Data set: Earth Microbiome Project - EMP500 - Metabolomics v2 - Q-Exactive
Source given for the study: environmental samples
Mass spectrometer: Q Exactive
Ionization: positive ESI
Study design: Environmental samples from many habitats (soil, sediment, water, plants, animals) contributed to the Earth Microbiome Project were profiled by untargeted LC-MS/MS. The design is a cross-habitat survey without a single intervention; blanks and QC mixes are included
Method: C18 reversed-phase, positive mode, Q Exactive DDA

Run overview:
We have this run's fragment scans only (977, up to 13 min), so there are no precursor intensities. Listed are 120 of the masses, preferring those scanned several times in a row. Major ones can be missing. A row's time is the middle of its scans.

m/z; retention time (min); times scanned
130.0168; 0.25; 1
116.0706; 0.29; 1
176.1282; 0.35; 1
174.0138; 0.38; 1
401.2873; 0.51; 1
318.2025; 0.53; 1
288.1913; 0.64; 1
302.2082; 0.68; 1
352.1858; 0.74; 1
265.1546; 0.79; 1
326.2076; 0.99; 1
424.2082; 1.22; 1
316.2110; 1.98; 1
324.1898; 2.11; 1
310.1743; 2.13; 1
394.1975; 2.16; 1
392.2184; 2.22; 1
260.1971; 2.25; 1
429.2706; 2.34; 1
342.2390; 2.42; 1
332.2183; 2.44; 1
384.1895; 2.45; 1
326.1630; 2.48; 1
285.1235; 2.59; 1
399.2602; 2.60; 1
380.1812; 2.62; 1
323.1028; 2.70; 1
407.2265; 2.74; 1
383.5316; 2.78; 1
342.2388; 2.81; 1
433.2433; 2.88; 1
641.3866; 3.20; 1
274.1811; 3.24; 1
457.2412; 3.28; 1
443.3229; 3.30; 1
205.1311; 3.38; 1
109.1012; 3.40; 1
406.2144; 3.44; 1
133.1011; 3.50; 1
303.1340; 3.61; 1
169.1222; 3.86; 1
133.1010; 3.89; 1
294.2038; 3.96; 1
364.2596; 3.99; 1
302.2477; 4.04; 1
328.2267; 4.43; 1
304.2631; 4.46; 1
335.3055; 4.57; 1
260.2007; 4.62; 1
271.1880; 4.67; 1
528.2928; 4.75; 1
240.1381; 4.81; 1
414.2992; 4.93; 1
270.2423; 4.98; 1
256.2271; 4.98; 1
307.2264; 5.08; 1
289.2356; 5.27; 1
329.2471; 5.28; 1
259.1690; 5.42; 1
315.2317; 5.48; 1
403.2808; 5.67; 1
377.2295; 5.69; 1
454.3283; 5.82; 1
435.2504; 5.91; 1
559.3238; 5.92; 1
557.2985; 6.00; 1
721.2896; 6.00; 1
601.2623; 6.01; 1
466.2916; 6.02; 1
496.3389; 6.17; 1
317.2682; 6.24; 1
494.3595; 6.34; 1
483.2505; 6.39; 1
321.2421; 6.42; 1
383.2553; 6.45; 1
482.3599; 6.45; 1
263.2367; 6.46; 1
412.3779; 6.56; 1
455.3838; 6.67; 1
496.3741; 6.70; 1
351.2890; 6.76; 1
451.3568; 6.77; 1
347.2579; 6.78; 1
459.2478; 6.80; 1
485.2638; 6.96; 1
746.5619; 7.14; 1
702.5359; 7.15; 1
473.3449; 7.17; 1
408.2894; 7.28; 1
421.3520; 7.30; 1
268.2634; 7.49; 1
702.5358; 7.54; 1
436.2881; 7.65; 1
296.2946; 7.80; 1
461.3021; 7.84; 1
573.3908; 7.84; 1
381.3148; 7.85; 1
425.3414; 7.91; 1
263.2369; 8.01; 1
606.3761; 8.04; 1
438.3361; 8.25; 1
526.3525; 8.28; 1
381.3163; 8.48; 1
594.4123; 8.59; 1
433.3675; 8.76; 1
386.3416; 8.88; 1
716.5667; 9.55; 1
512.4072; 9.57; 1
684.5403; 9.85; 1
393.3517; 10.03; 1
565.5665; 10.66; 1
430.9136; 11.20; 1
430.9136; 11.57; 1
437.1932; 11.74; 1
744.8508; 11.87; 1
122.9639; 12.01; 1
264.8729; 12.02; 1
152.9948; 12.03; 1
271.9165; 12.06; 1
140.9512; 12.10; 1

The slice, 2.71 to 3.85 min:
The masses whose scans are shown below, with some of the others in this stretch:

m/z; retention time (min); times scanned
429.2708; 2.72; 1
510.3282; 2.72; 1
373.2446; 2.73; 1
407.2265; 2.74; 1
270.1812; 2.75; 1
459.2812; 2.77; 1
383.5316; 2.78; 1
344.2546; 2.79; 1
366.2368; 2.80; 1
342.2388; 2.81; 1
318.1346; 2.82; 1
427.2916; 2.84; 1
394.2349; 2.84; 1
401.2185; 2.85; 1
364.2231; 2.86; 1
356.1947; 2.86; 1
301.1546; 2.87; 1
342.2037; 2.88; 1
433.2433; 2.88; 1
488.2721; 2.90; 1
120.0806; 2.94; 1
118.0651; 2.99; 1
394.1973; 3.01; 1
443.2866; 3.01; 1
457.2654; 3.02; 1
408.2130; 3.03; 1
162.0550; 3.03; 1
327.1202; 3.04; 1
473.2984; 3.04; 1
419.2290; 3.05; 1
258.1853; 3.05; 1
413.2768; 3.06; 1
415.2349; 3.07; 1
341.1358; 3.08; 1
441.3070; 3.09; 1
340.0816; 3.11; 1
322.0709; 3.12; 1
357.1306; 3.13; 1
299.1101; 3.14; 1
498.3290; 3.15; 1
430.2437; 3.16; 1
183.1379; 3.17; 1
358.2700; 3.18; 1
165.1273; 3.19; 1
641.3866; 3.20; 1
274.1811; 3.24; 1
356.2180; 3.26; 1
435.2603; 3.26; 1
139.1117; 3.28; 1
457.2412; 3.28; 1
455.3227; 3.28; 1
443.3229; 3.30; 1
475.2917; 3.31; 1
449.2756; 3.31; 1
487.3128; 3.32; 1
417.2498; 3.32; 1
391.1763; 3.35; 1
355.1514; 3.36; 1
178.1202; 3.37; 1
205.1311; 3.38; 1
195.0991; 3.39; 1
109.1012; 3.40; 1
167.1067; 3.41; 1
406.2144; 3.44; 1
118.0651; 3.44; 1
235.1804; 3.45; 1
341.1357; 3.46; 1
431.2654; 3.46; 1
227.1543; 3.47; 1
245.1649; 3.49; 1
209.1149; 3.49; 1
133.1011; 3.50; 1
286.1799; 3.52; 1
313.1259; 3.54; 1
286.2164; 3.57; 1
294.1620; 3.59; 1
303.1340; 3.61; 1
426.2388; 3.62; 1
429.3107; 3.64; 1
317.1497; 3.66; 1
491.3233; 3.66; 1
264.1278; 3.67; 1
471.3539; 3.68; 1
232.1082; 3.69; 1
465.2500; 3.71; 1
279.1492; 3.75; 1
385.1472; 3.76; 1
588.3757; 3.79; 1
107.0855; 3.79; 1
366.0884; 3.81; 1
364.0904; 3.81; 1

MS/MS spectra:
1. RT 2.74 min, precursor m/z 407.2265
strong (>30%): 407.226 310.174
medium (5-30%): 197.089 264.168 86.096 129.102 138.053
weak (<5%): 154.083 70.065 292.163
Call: C18H32N4NaO5+; most likely C18H32N4O5 as [M+Na]+. No structure assigned. (p = 0.99).
Annotated peaks:
- 70.065: C4H8N+
- 86.096: C5H12N+
- 129.102: C6H13N2O+
- 138.053: C5H9NNaO2+
- 154.083: C6H13NNaO2+
- 197.089: C7H14N2NaO3+
- 264.168: C12H23N3NaO2+
- 292.163: C13H23N3NaO3+
- 310.174: C13H25N3NaO4+ loss of C5H7NO
- 407.226: C18H32N4NaO5+ (precursor)

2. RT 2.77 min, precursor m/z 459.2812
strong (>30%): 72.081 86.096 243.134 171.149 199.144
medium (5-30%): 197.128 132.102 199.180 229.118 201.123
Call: C21H39N4O7+; most likely C21H38N4O7 as [M+H]+. No structure assigned. (p = 0.98).
Ranked candidates for C21H38N4O7 [M+H]+:
- CC(C)CC(NC(=O)C(CCC(=O)O)NC(=O)C(NC(=O)C(N)C(C)C)C(C)C)C(=O)O (in silico) (0.13)
- CCC(C)C(NC(=O)C(CCC(=O)O)NC(=O)C(NC(=O)C(N)C(C)C)C(C)C)C(=O)O (in silico) (0.03)
- none of these (0.84)
Annotated peaks:
- 72.081: C4H10N+
- 86.096: C5H12N+
- 132.102: C6H14NO2+
- 171.149: C9H19N2O+
- 197.128: C10H17N2O2+
- 199.144: C10H19N2O2+
- 199.180: C11H23N2O+
- 201.123: C9H17N2O3+
- 229.118: C10H17N2O4+
- 243.134: C11H19N2O4+

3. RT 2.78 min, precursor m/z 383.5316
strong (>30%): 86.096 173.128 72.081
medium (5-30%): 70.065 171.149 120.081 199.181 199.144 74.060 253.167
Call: By mass alone: 173.128 C8H17N2O2+, 171.149 C9H19N2O+, 120.081 C8H10N+, 86.096 C5H12N+, 74.060 C3H8NO+, 72.081 C4H10N+, 70.065 C4H8N+.

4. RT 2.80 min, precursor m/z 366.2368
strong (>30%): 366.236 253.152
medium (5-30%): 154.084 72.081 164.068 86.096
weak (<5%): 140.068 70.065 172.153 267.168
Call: C17H33N3NaO4+; most likely C17H33N3O4 as [M+Na]+. No structure assigned. (p = 0.93).
Annotated peaks:
- 70.065: C4H8N+
- 72.081: C4H10N+
- 86.096: C5H12N+
- 140.068: C5H11NNaO2+
- 154.084: C6H13NNaO2+
- 164.068: C7H11NNaO2+
- 253.152: C11H22N2NaO3+
- 267.168: C12H24N2NaO3+ loss of C5H9NO
- 366.236: C17H33N3NaO4+ (precursor)

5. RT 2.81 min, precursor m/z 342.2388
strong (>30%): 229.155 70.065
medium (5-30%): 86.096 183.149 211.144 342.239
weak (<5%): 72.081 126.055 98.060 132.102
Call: [M+H]+ of diprotin A (C17H31N3O4); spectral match. CCC(C)C(N)C(=O)N1CCCC1C(=O)NC(C(=O)O)C(C)CC A positional isomer or stereoisomer could give the same spectrum.
Annotated peaks:
- 70.065: C4H8N+
- 86.096: C5H12N+
- 98.060: C5H8NO+
- 126.055: C6H8NO2+
- 132.102: C6H14NO2+
- 183.149: C10H19N2O+
- 211.144: C11H19N2O2+
- 229.155: C11H21N2O3+
- 342.239: C17H32N3O4+ (precursor)

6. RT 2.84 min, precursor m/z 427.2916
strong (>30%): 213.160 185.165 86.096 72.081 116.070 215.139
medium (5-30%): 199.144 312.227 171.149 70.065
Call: C21H39N4O5+; most likely C21H38N4O5 as [M+H]+. No structure assigned. (p = 0.99).
Ranked candidates for C21H38N4O5 [M+H]+:
- CC(C)CC(N)C(=O)NC(C(=O)NC(C(=O)N1CCCC1C(=O)O)C(C)C)C(C)C (in silico) (0.05)
- CCC(C)C(N)C(=O)NC(C(=O)NC(C(=O)N1CCCC1C(=O)O)C(C)C)C(C)C (in silico) (0.05)
- none of these (0.90)
Annotated peaks:
- 70.065: C4H8N+
- 72.081: C4H10N+
- 86.096: C5H12N+
- 116.070: C5H10NO2+
- 171.149: C9H19N2O+
- 185.165: C10H21N2O+
- 199.144: C10H19N2O2+
- 213.160: C11H21N2O2+
- 215.139: C10H19N2O3+
- 312.227: C16H30N3O3+

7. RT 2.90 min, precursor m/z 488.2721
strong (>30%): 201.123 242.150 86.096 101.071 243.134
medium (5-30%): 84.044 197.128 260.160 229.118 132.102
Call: C21H38N5O8+; most likely C21H37N5O8 as [M+H]+. No structure assigned. (p = 0.97).
Annotated peaks:
- 84.044: C4H6NO+
- 86.096: C5H12N+
- 101.071: C4H9N2O+
- 132.102: C6H14NO2+
- 197.128: C10H17N2O2+
- 201.123: C9H17N2O3+
- 229.118: C10H17N2O4+
- 242.150: C11H20N3O3+
- 243.134: C11H19N2O4+
- 260.160: C11H22N3O4+

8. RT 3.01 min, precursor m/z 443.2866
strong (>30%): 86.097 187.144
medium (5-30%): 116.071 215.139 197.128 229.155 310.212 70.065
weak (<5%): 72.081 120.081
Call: C21H39N4O6+; most likely C21H38N4O6 as [M+H]+. No structure assigned. (p = 0.97).
Ranked candidates for C21H38N4O6 [M+H]+:
- CCC(C)C(NC(=O)C(N)C(C)O)C(=O)NC(C(=O)N1CCCC1C(=O)O)C(C)CC (in silico) (0.07)
- CCC(C)C(NC(=O)C(N)C(C)O)C(=O)NC(CC(C)C)C(=O)N1CCCC1C(=O)O (in silico) (0.04)
- none of these (0.89)
Annotated peaks:
- 70.065: C4H8N+
- 86.097: C5H12N+
- 116.071: C5H10NO2+
- 187.144: C9H19N2O2+
- 197.128: C10H17N2O2+
- 215.139: C10H19N2O3+
- 229.155: C11H21N2O3+
- 310.212: C16H28N3O3+

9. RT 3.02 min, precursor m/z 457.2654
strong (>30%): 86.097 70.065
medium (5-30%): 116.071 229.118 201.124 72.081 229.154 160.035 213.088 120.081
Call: C21H37N4O7+; most likely C21H36N4O7 as [M+H]+. No structure assigned. (p = 0.97).
Annotated peaks:
- 70.065: C4H8N+
- 72.081: C4H10N+
- 86.097: C5H12N+
- 116.071: C5H10NO2+
- 120.081: C8H10N+
- 160.035: C4H6N3O4+
- 201.124: C9H17N2O3+
- 213.088: C9H13N2O4+
- 229.118: C10H17N2O4+
- 229.154: C11H21N2O3+

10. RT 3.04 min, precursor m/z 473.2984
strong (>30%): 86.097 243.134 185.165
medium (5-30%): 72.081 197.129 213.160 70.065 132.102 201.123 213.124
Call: C22H41N4O7+; most likely C22H40N4O7 as [M+H]+. No structure assigned. (p = 0.94).
Annotated peaks:
- 70.065: C4H8N+
- 72.081: C4H10N+
- 86.097: C5H12N+
- 132.102: C6H14NO2+
- 185.165: C10H21N2O+
- 197.129: C10H17N2O2+
- 201.123: C9H17N2O3+
- 213.124: C10H17N2O3+
- 213.160: C11H21N2O2+
- 243.134: C11H19N2O4+

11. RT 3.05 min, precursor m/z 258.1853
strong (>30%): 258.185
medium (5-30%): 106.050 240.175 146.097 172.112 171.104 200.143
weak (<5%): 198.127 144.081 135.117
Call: Ion formula C17H24NO+; adduct and structure open. (p = 0.99).
Annotated peaks:
- 135.117: C10H15+
- 144.081: C10H10N+
- 146.097: C10H12N+
- 171.104: C12H13N+•
- 172.112: C12H14N+ loss of C5H10O
- 198.127: C14H16N+ loss of C3H8O
- 200.143: C14H18N+ loss of C3H6O
- 240.175: C17H22N+ loss of H2O
- 258.185: C17H24NO+ (precursor)

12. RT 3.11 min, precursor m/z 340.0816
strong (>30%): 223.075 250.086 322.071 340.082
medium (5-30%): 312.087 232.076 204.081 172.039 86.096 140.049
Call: C18H14NO6+; most likely C18H13NO6 as [M+H]+. No structure assigned. (p = 0.85).
Ranked candidates for C18H13NO6 [M+H]+:
- O=C(O)c1ccc2c(c1)C(=O)N(C(Cc1ccccc1)C(=O)O)C2=O (0.19)
- 3,4-bis(4-hydroxyphenyl)-1H-pyrrole-2,5-dicarboxylic acid, O=C(O)c1[nH]c(C(=O)O)c(-c2ccc(O)cc2)c1-c1ccc(O)cc1 (0.10)
- none of these (0.71)
Annotated peaks:
- 140.049: C10H6N+
- 172.039: C10H6NO2+
- 204.081: C15H10N+
- 223.075: C15H11O2+
- 232.076: C16H10NO+
- 250.086: C16H12NO2+ loss of C2H2O4
- 312.087: C17H14NO5+ loss of CO
- 322.071: C18H12NO5+ loss of H2O
- 340.082: C18H14NO6+ (precursor)

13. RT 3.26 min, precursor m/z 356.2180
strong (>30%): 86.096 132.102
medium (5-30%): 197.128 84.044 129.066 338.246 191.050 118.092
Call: Ion formula C17H30N3O5+; adduct and structure open. (p = 1.00).
Annotated peaks:
- 84.044: C4H6NO+
- 86.096: C5H12N+
- 129.066: C5H9N2O2+
- 132.102: C6H14NO2+
- 197.128: C10H17N2O2+

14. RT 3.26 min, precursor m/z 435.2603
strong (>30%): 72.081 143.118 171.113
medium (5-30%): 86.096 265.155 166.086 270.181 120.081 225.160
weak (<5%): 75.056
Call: C22H35N4O5+; most likely C22H34N4O5 as [M+H]+. No structure assigned. (p = 1.00). Class: Polypeptides.
Annotated peaks:
- 72.081: C4H10N+
- 75.056: C2H7N2O+
- 86.096: C5H12N+
- 120.081: C8H10N+
- 143.118: C7H15N2O+
- 166.086: C9H12NO2+
- 171.113: C8H15N2O2+
- 225.160: C12H21N2O2+
- 265.155: C14H21N2O3+
- 270.181: C13H24N3O3+

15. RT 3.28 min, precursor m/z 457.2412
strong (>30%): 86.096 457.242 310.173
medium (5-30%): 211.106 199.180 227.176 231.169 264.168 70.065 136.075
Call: Elutes with scan 14, and together they fit one molecule, C22H34N4O5, as [M+H]+ there and [M+Na]+ here. The ion is then C22H34N4NaO5+.
Annotated peaks:
- 70.065: C4H8N+
- 86.096: C5H12N+
- 136.075: C8H10NO+
- 199.180: C11H23N2O+
- 211.106: C8H16N2NaO3+
- 227.176: C12H23N2O2+
- 231.169: C11H23N2O3+
- 264.168: C12H23N3NaO2+
- 310.173: C13H25N3NaO4+
- 457.242: C22H34N4NaO5+ (precursor)

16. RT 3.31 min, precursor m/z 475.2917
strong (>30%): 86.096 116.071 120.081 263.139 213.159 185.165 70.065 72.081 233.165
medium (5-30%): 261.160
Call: C25H39N4O5+; most likely C25H38N4O5 as [M+H]+. No structure assigned. (p = 0.98).
Annotated peaks:
- 70.065: C4H8N+
- 72.081: C4H10N+
- 86.096: C5H12N+
- 116.071: C5H10NO2+
- 120.081: C8H10N+
- 185.165: C10H21N2O+
- 213.159: C11H21N2O2+
- 233.165: C14H21N2O+
- 261.160: C15H21N2O2+
- 263.139: C14H19N2O3+

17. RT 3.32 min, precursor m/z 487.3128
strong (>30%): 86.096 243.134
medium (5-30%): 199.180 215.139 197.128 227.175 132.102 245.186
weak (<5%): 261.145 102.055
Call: C23H43N4O7+; most likely C23H42N4O7 as [M+H]+. No structure assigned. (p = 0.93).
Annotated peaks:
- 86.096: C5H12N+
- 102.055: C4H8NO2+
- 132.102: C6H14NO2+
- 197.128: C10H17N2O2+
- 199.180: C11H23N2O+
- 215.139: C10H19N2O3+
- 227.175: C12H23N2O2+
- 243.134: C11H19N2O4+
- 245.186: C12H25N2O3+
- 261.145: C11H21N2O5+

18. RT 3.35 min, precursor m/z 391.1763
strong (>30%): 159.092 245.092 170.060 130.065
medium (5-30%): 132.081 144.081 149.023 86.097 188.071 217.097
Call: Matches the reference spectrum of H-trp-trp-oh. Formula C22H22N4O3, ion [M+H]+, structure NC(Cc1c[nH]c2ccccc12)C(=O)NC(Cc1c[nH]c2ccccc12)C(=O)O. A positional isomer or stereoisomer could give the same spectrum.
Annotated peaks:
- 86.097: C5H12N+
- 130.065: C9H8N+ indolylmethyl (quinolinium)
- 132.081: C9H10N+ (*Cc1c[nH]c2ccccc12)
- 144.081: C10H10N+
- 149.023: C8H5O3+
- 159.092: C10H11N2+ tryptophan immonium
- 170.060: C11H8NO+
- 188.071: C11H10NO2+ (*C(Cc1c[nH]c2ccccc12)C(=O)O)
- 217.097: C12H13N2O2+
- 245.092: C13H13N2O3+

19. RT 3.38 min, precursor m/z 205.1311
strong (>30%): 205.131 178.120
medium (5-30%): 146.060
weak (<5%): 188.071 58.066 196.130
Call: Ion formula C10H18N2NaO+; adduct and structure open. (p = 0.94).
Annotated peaks:
- 58.066: C3H8N+
- 178.120: C9H17NNaO+ loss of HCN
- 205.131: C10H18N2NaO+ (precursor)

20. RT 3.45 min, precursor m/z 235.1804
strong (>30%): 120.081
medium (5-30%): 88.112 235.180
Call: C14H23N2O+; most likely C14H22N2O as [M+H]+. No structure assigned. (p = 0.90).
Ranked candidates for C14H22N2O [M+H]+:
- 2-amino-N-butyl-N-methyl-3-phenylpropanamide, CCCCN(C)C(=O)C(N)Cc1ccccc1 (0.10)
- 2-anilino-N-butyl-N-methylpropanamide, CCCCN(C)C(=O)C(C)Nc1ccccc1 (0.05)
- 2-amino-N-pentyl-3-phenylpropanamide, CCCCCNC(=O)C(N)Cc1ccccc1 (0.05)
- none of these (0.80)
Annotated peaks:
- 88.112: C5H14N+
- 120.081: C8H10N+
- 235.180: C14H23N2O+ (precursor)

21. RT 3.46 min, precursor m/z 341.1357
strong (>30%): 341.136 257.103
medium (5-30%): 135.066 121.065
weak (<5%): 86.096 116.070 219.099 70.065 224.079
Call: C16H17N6O3+; most likely C16H16N6O3 as [M+H]+. No structure assigned. (p = 0.73).
Ranked candidates for C16H16N6O3 [M+H]+:
- clathridimine, CN1C(=N)NC(=Nc2nc(Cc3ccc4c(c3)OCO4)cn2C)C1=O (0.13)
- Cc1noc(CNc2ncc(Cc3ccc4c(c3)OCO4)c(N)n2)n1 (in silico) (0.05)
- none of these (0.82)
Annotated peaks:
- 121.065: C8H9O+
- 135.066: C6H7N4+
- 257.103: C13H13N4O2+ loss of C3H4N2O
- 341.136: C16H17N6O3+ (precursor)

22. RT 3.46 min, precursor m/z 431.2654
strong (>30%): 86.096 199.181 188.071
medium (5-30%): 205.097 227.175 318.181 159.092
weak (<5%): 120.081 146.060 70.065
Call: C23H35N4O4+; most likely C23H34N4O4 as [M+H]+. No structure assigned. (p = 1.00). Class: Polypeptides.
Ranked candidates for C23H34N4O4 [M+H]+:
- CC(C)CC(N)C(=O)NC(CC(C)C)C(=O)NC(Cc1c[nH]c2ccccc12)C(=O)O (0.17)
- CCC(C)C(N)C(=O)NC(CC(C)C)C(=O)NC(Cc1c[nH]c2ccccc12)C(=O)O (0.12)
- CCC(C)C(NC(=O)C(N)CC(C)C)C(=O)NC(Cc1c[nH]c2ccccc12)C(=O)O (0.10)
- CCC(C)C(N)C(=O)NC(C(=O)NC(Cc1c[nH]c2ccccc12)C(=O)O)C(C)CC (0.08)
- none of these (0.53)
Annotated peaks:
- 86.096: C5H12N+
- 159.092: C10H11N2+
- 188.071: C11H10NO2+
- 199.181: C11H23N2O+
- 205.097: C11H13N2O2+
- 227.175: C12H23N2O2+
- 318.181: C17H24N3O3+

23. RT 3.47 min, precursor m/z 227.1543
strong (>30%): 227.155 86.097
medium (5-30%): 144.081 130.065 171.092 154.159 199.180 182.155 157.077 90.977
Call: Ion formula C15H19N2+; adduct and structure open. (p = 0.96).
Annotated peaks:
- 86.097: C5H12N+
- 130.065: C9H8N+ loss of C6H11N
- 144.081: C10H10N+ loss of C5H9N
- 157.077: C10H9N2+ loss of C5H10
- 171.092: C11H11N2+ loss of C4H8
- 227.155: C15H19N2+ (precursor)

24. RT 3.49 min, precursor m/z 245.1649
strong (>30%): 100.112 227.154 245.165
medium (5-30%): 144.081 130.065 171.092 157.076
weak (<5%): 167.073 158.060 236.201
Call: [M+H]+ of C15H20N2O; best candidate, uncertain: 1-(1H-indol-3-yl)-2-(3-methylbutylamino)ethanone, CC(C)CCNCC(=O)c1c[nH]c2ccccc12. (p = 0.50).
Ranked candidates for C15H20N2O [M+H]+:
- 1-(1H-indol-3-yl)-2-(3-methylbutylamino)ethanone, CC(C)CCNCC(=O)c1c[nH]c2ccccc12 (0.50)
- 1-(1H-indol-3-yl)-2-(pentylamino)ethanone, CCCCCNCC(=O)c1c[nH]c2ccccc12 (0.19)
- none of these (0.31)
Annotated peaks:
- 100.112: C6H14N+
- 130.065: C9H8N+
- 144.081: C10H10N+
- 157.076: C10H9N2+ loss of C5H12O
- 171.092: C11H11N2+ loss of C4H10O
- 227.154: C15H19N2+ loss of H2O
- 245.165: C15H21N2O+ (precursor)

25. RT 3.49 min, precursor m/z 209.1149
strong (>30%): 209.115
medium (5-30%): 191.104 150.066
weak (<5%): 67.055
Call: Tentative composition C10H18NaO3+. (p = 0.50).
Annotated peaks:
- 67.055: C5H7+
- 191.104: C10H16NaO2+ loss of H2O
- 209.115: C10H18NaO3+ (precursor)

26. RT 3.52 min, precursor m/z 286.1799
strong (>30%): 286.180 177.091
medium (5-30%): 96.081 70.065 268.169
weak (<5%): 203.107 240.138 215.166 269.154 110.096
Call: Ion formula C18H24NO2+; adduct and structure open. (p = 0.98).
Annotated peaks:
- 70.065: C4H8N+
- 96.081: C6H10N+
- 110.096: C7H12N+
- 177.091: C11H13O2+
- 203.107: C13H15O2+ loss of C5H9N
- 215.166: C15H21N+•
- 240.138: C16H18NO+ loss of C2H6O
- 268.169: C18H22NO+ loss of H2O
- 269.154: C18H21O2+ loss of NH3
- 286.180: C18H24NO2+ (precursor)

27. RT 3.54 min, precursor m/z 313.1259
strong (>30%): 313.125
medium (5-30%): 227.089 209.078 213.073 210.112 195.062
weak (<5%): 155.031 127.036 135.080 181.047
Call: Formula candidates: C13H22NaO7+ 0.64. The first would be C13H22O7 as [M+Na]+. If C13H22NaO7+: fragment formulas: 227.089 C9H16NaO5+, 213.073 C8H14NaO5+, 209.078 C9H14NaO4+, 195.062 C8H12NaO4+, 181.047 C7H10NaO4+, 155.031 C5H8NaO4+, 135.080 C9H11O+, 127.036 C4H8NaO3+.

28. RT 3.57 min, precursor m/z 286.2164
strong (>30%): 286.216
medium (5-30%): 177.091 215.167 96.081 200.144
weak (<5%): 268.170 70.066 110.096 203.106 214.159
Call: Tentative composition C19H28NO+. (p = 0.53).
Annotated peaks:
- 70.066: C4H8N+
- 96.081: C6H10N+
- 110.096: C7H12N+
- 200.144: C14H18N+ loss of C5H10O
- 214.159: C15H20N+ loss of C4H8O
- 215.167: C15H21N+•
- 286.216: C19H28NO+ (precursor)

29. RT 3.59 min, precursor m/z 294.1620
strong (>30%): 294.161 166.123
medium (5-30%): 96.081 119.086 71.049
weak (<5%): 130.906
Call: Formula candidates: C17H25ClNO+ 0.35. By mass alone: 166.123 C10H16NO+, 119.086 C9H11+, 96.081 C6H10N+, 71.049 C4H7O+.

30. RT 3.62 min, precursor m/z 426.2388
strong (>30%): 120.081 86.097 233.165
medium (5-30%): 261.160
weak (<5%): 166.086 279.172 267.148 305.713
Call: C24H32N3O4+; most likely C24H31N3O4 as [M+H]+. No structure assigned. (p = 1.00).
Ranked candidates for C24H31N3O4 [M+H]+:
- Phe-Leu-Phe, CC(C)CC(NC(=O)C(N)Cc1ccccc1)C(=O)NC(Cc1ccccc1)C(=O)O (0.25)
- Leu-Phe-Phe, CC(C)CC(N)C(=O)NC(Cc1ccccc1)C(=O)NC(Cc1ccccc1)C(=O)O (0.14)
- Phe-Phe-Leu, CC(C)CC(NC(=O)C(Cc1ccccc1)NC(=O)C(N)Cc1ccccc1)C(=O)O (0.04)
- Phe-Ile-Phe, CCC(C)C(NC(=O)C(N)Cc1ccccc1)C(=O)NC(Cc1ccccc1)C(=O)O (0.03)
- none of these (0.54)
Annotated peaks:
- 86.097: C5H12N+
- 120.081: C8H10N+
- 166.086: C9H12NO2+
- 233.165: C14H21N2O+
- 261.160: C15H21N2O2+

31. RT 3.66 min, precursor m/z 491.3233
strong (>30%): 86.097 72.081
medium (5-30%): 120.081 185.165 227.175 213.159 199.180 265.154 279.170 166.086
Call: C26H43N4O5+; most likely C26H42N4O5 as [M+H]+. No structure assigned. (p = 0.96). Class: Polypeptides.
Annotated peaks:
- 72.081: C4H10N+
- 86.097: C5H12N+
- 120.081: C8H10N+
- 166.086: C9H12NO2+
- 185.165: C10H21N2O+
- 199.180: C11H23N2O+
- 213.159: C11H21N2O2+
- 227.175: C12H23N2O2+
- 265.154: C14H21N2O3+
- 279.170: C15H23N2O3+

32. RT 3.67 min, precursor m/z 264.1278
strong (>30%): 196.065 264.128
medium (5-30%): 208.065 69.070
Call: C12H18N5S+; most likely C12H17N5S as [M+H]+. No structure assigned. (p = 0.96).
Ranked candidates for C12H17N5S [M+H]+:
- CSc1nc(NCC=C(C)C)c2ncn(C)c2n1 (0.50)
- CSc1nc(NCC=C(C)C)c2c(ncn2C)n1 (0.09)
- CSc1nc(NCC=C(C)C)c2n[nH]c(C)c2n1 (0.03)
- none of these (0.38)
Annotated peaks:
- 69.070: C5H9+
- 196.065: C7H10N5S+ loss of C5H8
- 208.065: C8H10N5S+ loss of C4H8
- 264.128: C12H18N5S+ (precursor)

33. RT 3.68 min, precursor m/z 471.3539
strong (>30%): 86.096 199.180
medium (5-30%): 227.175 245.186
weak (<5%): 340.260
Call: Ion formula C24H47N4O5+; adduct and structure open. (p = 1.00).
Annotated peaks:
- 86.096: C5H12N+
- 199.180: C11H23N2O+
- 227.175: C12H23N2O2+
- 245.186: C12H25N2O3+

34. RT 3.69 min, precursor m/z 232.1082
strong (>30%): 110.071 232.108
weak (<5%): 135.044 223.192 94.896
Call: C12H14N3O2+; most likely C12H13N3O2 as [M+H]+. No structure assigned. (p = 0.98).
Ranked candidates for C12H13N3O2 [M+H]+:
- Preclathridine A, Cn1cc(Cc2ccc3c(c2)OCO3)nc1N (0.22)
- 4-(1,3-benzodioxol-5-ylmethyl)-5-methyl-1H-imidazol-2-amine, Cc1[nH]c(N)nc1Cc1ccc2c(c1)OCO2 (0.22)
- none of these (0.56)
Annotated peaks:
- 110.071: C5H8N3+
- 135.044: C8H7O2+ loss of C4H7N3
- 232.108: C12H14N3O2+ (precursor)

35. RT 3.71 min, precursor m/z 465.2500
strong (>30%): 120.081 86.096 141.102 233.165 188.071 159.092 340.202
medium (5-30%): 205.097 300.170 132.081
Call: C26H33N4O4+; most likely C26H32N4O4 as [M+H]+. No structure assigned. This scan alone may not settle the call. (p = 0.75).
Ranked candidates for C26H32N4O4 [M+H]+:
- CCC(C)C(N)C(=O)NC(Cc1c[nH]c2ccccc12)C(=O)NC(Cc1ccccc1)C(=O)O (0.38)
- CC(C)CC(N)C(=O)NC(Cc1c[nH]c2ccccc12)C(=O)NC(Cc1ccccc1)C(=O)O (0.03)
- none of these (0.59)
Annotated peaks:
- 86.096: C5H12N+
- 120.081: C8H10N+
- 132.081: C9H10N+
- 141.102: C7H13N2O+
- 159.092: C10H11N2+
- 188.071: C11H10NO2+
- 205.097: C11H13N2O2+
- 233.165: C14H21N2O+
- 300.170: C17H22N3O2+
- 340.202: C20H26N3O2+

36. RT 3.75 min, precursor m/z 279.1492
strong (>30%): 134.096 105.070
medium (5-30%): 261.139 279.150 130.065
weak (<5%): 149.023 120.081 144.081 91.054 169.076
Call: Likely 1-(1H-indol-3-yl)-2-(2-phenylethylamino)ethanone, O=C(CNCCc1ccccc1)c1c[nH]c2ccccc12 (C18H18N2O, [M+H]+). (p = 0.75).
Ranked candidates for C18H18N2O [M+H]+:
- 1-(1H-indol-3-yl)-2-(2-phenylethylamino)ethanone, O=C(CNCCc1ccccc1)c1c[nH]c2ccccc12 (0.75)
- none of these (0.25)
Annotated peaks:
- 105.070: C8H9+ (*CCc1ccccc1)
- 120.081: C8H10N+
- 130.065: C9H8N+ indolylmethyl (quinolinium)
- 134.096: C9H12N+ (*CNCCc1ccccc1)
- 261.139: C18H17N2+ loss of H2O
- 279.150: C18H19N2O+ (precursor)

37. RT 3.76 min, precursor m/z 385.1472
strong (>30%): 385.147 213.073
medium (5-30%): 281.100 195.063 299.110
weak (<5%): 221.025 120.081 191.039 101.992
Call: Likely CC(O)CC(=O)OC(C)CC(=O)OC(C)CC(=O)OC(C)CC(=O)O (C16H26O9, [M+Na]+). (p = 0.78). Class: Carboxylic acids and derivatives.
Ranked candidates for C16H26O9 [M+Na]+:
- CC(O)CC(=O)OC(C)CC(=O)OC(C)CC(=O)OC(C)CC(=O)O (0.78)
- none of these (0.22)
Annotated peaks:
- 195.063: C8H12NaO4+
- 213.073: C8H14NaO5+
- 281.100: C12H18NaO6+
- 299.110: C12H20NaO7+ loss of C4H6O2
- 385.147: C16H26NaO9+ (precursor)

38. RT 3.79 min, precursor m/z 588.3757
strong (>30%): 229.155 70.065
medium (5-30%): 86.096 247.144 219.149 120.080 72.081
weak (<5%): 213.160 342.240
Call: C31H50N5O6+; most likely C31H49N5O6 as [M+H]+. No structure assigned. (p = 0.72).
Annotated peaks:
- 70.065: C4H8N+
- 72.081: C4H10N+
- 86.096: C5H12N+
- 120.080: C8H10N+
- 219.149: C13H19N2O+
- 229.155: C11H21N2O3+
- 247.144: C14H19N2O2+

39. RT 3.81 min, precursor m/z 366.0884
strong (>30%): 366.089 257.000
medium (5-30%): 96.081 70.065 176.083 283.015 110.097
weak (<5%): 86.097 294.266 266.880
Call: By mass alone: 110.097 C7H12N+, 96.081 C6H10N+, 86.097 C5H12N+, 70.065 C4H8N+.

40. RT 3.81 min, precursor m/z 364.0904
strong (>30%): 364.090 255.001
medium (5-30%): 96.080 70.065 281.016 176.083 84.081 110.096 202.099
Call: Formula candidates: C12H19N3O8P+ 0.46; C18H23BrNO2+ 0.44. By mass alone: 110.096 C7H12N+, 96.080 C6H10N+, 84.081 C5H10N+, 70.065 C4H8N+.

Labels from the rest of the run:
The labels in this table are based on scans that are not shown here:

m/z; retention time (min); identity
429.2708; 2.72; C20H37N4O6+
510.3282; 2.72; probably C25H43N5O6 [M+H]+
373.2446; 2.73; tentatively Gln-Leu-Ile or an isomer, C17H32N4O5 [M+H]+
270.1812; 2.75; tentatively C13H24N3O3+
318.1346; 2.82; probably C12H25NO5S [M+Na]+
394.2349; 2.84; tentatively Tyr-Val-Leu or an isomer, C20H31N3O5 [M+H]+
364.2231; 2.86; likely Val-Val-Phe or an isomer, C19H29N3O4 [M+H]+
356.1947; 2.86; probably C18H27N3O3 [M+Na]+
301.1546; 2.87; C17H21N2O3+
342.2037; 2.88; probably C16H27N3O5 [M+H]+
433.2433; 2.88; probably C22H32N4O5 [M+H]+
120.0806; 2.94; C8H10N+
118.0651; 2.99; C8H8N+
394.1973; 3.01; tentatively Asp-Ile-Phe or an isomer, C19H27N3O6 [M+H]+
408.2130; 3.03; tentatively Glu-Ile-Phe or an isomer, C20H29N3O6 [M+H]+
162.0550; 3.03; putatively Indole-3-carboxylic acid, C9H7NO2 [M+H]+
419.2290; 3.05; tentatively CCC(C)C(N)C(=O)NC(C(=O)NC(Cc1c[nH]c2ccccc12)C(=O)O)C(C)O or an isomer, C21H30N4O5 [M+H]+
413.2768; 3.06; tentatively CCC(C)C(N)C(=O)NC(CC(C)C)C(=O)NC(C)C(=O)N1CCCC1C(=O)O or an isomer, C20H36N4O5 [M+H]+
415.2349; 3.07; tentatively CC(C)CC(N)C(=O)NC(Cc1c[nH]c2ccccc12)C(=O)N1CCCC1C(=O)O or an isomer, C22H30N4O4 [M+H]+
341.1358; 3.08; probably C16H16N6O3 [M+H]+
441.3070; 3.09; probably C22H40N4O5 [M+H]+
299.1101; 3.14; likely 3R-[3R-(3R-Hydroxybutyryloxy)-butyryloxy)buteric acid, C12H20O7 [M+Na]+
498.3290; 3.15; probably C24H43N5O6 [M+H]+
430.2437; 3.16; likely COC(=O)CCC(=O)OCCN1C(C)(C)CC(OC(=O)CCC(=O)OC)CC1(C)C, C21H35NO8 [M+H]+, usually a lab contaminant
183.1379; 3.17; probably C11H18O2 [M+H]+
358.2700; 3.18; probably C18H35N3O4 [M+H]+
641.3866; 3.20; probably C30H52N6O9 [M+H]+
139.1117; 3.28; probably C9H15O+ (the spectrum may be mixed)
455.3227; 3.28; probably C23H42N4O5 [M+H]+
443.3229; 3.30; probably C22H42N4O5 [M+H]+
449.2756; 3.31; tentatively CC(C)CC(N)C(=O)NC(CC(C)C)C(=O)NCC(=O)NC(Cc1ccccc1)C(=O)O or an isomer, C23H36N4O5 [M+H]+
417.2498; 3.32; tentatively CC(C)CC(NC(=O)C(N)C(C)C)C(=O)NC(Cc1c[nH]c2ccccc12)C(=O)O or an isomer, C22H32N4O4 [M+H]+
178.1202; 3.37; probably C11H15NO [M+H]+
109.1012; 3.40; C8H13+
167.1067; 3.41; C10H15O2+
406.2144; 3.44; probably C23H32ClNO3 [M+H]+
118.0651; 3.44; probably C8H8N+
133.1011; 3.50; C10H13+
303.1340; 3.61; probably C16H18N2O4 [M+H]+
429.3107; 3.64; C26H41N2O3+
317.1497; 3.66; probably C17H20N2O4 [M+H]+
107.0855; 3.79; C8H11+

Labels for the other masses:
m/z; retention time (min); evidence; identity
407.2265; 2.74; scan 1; probably C18H32N4O5 [M+Na]+
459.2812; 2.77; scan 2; probably C21H38N4O7 [M+H]+
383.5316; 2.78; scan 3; unknown
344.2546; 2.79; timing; probably [M+H]+ of the molecule that gives 366.2368 (C17H33N3O4)
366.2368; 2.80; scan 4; probably C17H33N3O4 [M+Na]+
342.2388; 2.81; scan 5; putatively diprotin A or an isomer, C17H31N3O4 [M+H]+
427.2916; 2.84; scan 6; probably C21H38N4O5 [M+H]+
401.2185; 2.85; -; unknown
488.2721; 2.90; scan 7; probably C21H37N5O8 [M+H]+
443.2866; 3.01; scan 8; probably C21H38N4O6 [M+H]+
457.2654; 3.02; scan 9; probably C21H36N4O7 [M+H]+
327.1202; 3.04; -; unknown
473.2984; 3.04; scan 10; probably C22H40N4O7 [M+H]+
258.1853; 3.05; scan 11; C17H24NO+
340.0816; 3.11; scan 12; probably C18H13NO6 [M+H]+
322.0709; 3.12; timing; probably [M+H-H2O]+ of the molecule that gives 340.0816 (C18H13NO6)
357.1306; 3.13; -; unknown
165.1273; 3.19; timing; probably [M+H-H2O]+ of the molecule that gives 183.1379 (C11H18O2)
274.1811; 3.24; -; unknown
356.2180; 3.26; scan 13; C17H30N3O5+
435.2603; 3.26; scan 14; probably C22H34N4O5 [M+H]+
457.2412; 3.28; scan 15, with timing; probably [M+Na]+ of the molecule that gives 435.2603 (C22H34N4O5)
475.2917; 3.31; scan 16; probably C25H38N4O5 [M+H]+
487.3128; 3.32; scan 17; probably C23H42N4O7 [M+H]+
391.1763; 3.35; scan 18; putatively H-trp-trp-oh, C22H22N4O3 [M+H]+
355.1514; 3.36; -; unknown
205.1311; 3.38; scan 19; C10H18N2NaO+
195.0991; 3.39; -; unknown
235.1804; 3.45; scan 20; probably C14H22N2O [M+H]+
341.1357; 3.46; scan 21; probably C16H16N6O3 [M+H]+
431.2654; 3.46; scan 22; probably C23H34N4O4 [M+H]+
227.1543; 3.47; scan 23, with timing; probably [M+H-H2O]+ of the molecule that gives 245.1649 (C15H20N2O)
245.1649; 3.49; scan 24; tentatively 1-(1H-indol-3-yl)-2-(3-methylbutylamino)ethanone, C15H20N2O [M+H]+
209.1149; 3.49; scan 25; tentatively C10H18NaO3+
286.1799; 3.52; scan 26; C18H24NO2+
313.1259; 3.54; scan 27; unknown
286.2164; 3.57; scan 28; tentatively C19H28NO+
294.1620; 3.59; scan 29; unknown
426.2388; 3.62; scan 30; probably C24H31N3O4 [M+H]+
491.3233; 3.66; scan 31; probably C26H42N4O5 [M+H]+
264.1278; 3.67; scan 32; probably C12H17N5S [M+H]+
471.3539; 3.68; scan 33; C24H47N4O5+
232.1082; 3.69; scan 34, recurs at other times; probably C12H13N3O2 [M+H]+ (perhaps background, or a peak's tail)
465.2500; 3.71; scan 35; probably C26H32N4O4 [M+H]+
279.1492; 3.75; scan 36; likely 1-(1H-indol-3-yl)-2-(2-phenylethylamino)ethanone, C18H18N2O [M+H]+
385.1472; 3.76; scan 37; likely CC(O)CC(=O)OC(C)CC(=O)OC(C)CC(=O)OC(C)CC(=O)O, C16H26O9 [M+Na]+
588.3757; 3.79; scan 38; probably C31H49N5O6 [M+H]+
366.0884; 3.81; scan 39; unknown
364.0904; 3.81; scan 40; unknown

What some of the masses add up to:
- At 2.80 min, 2 masses probably come from one molecule, C17H33N3O4: 366.2368 [M+Na]+ and 344.2546 [M+H]+.
- At 3.11 min, 2 masses probably come from one molecule, C18H13NO6: 340.0816 [M+H]+ and 322.0709 [M+H-H2O]+.
- At 3.17 min, 2 masses probably come from one molecule, C11H18O2: 183.1379 [M+H]+ and 165.1273 [M+H-H2O]+.
- At 3.26 min, 2 masses probably come from one molecule, C22H34N4O5: 435.2603 [M+H]+ and 457.2412 [M+Na]+.
- At 3.49 min, 2 masses probably come from one molecule, tentatively 1-(1H-indol-3-yl)-2-(3-methylbutylamino)ethanone (C15H20N2O): 245.1649 [M+H]+ and 227.1543 [M+H-H2O]+.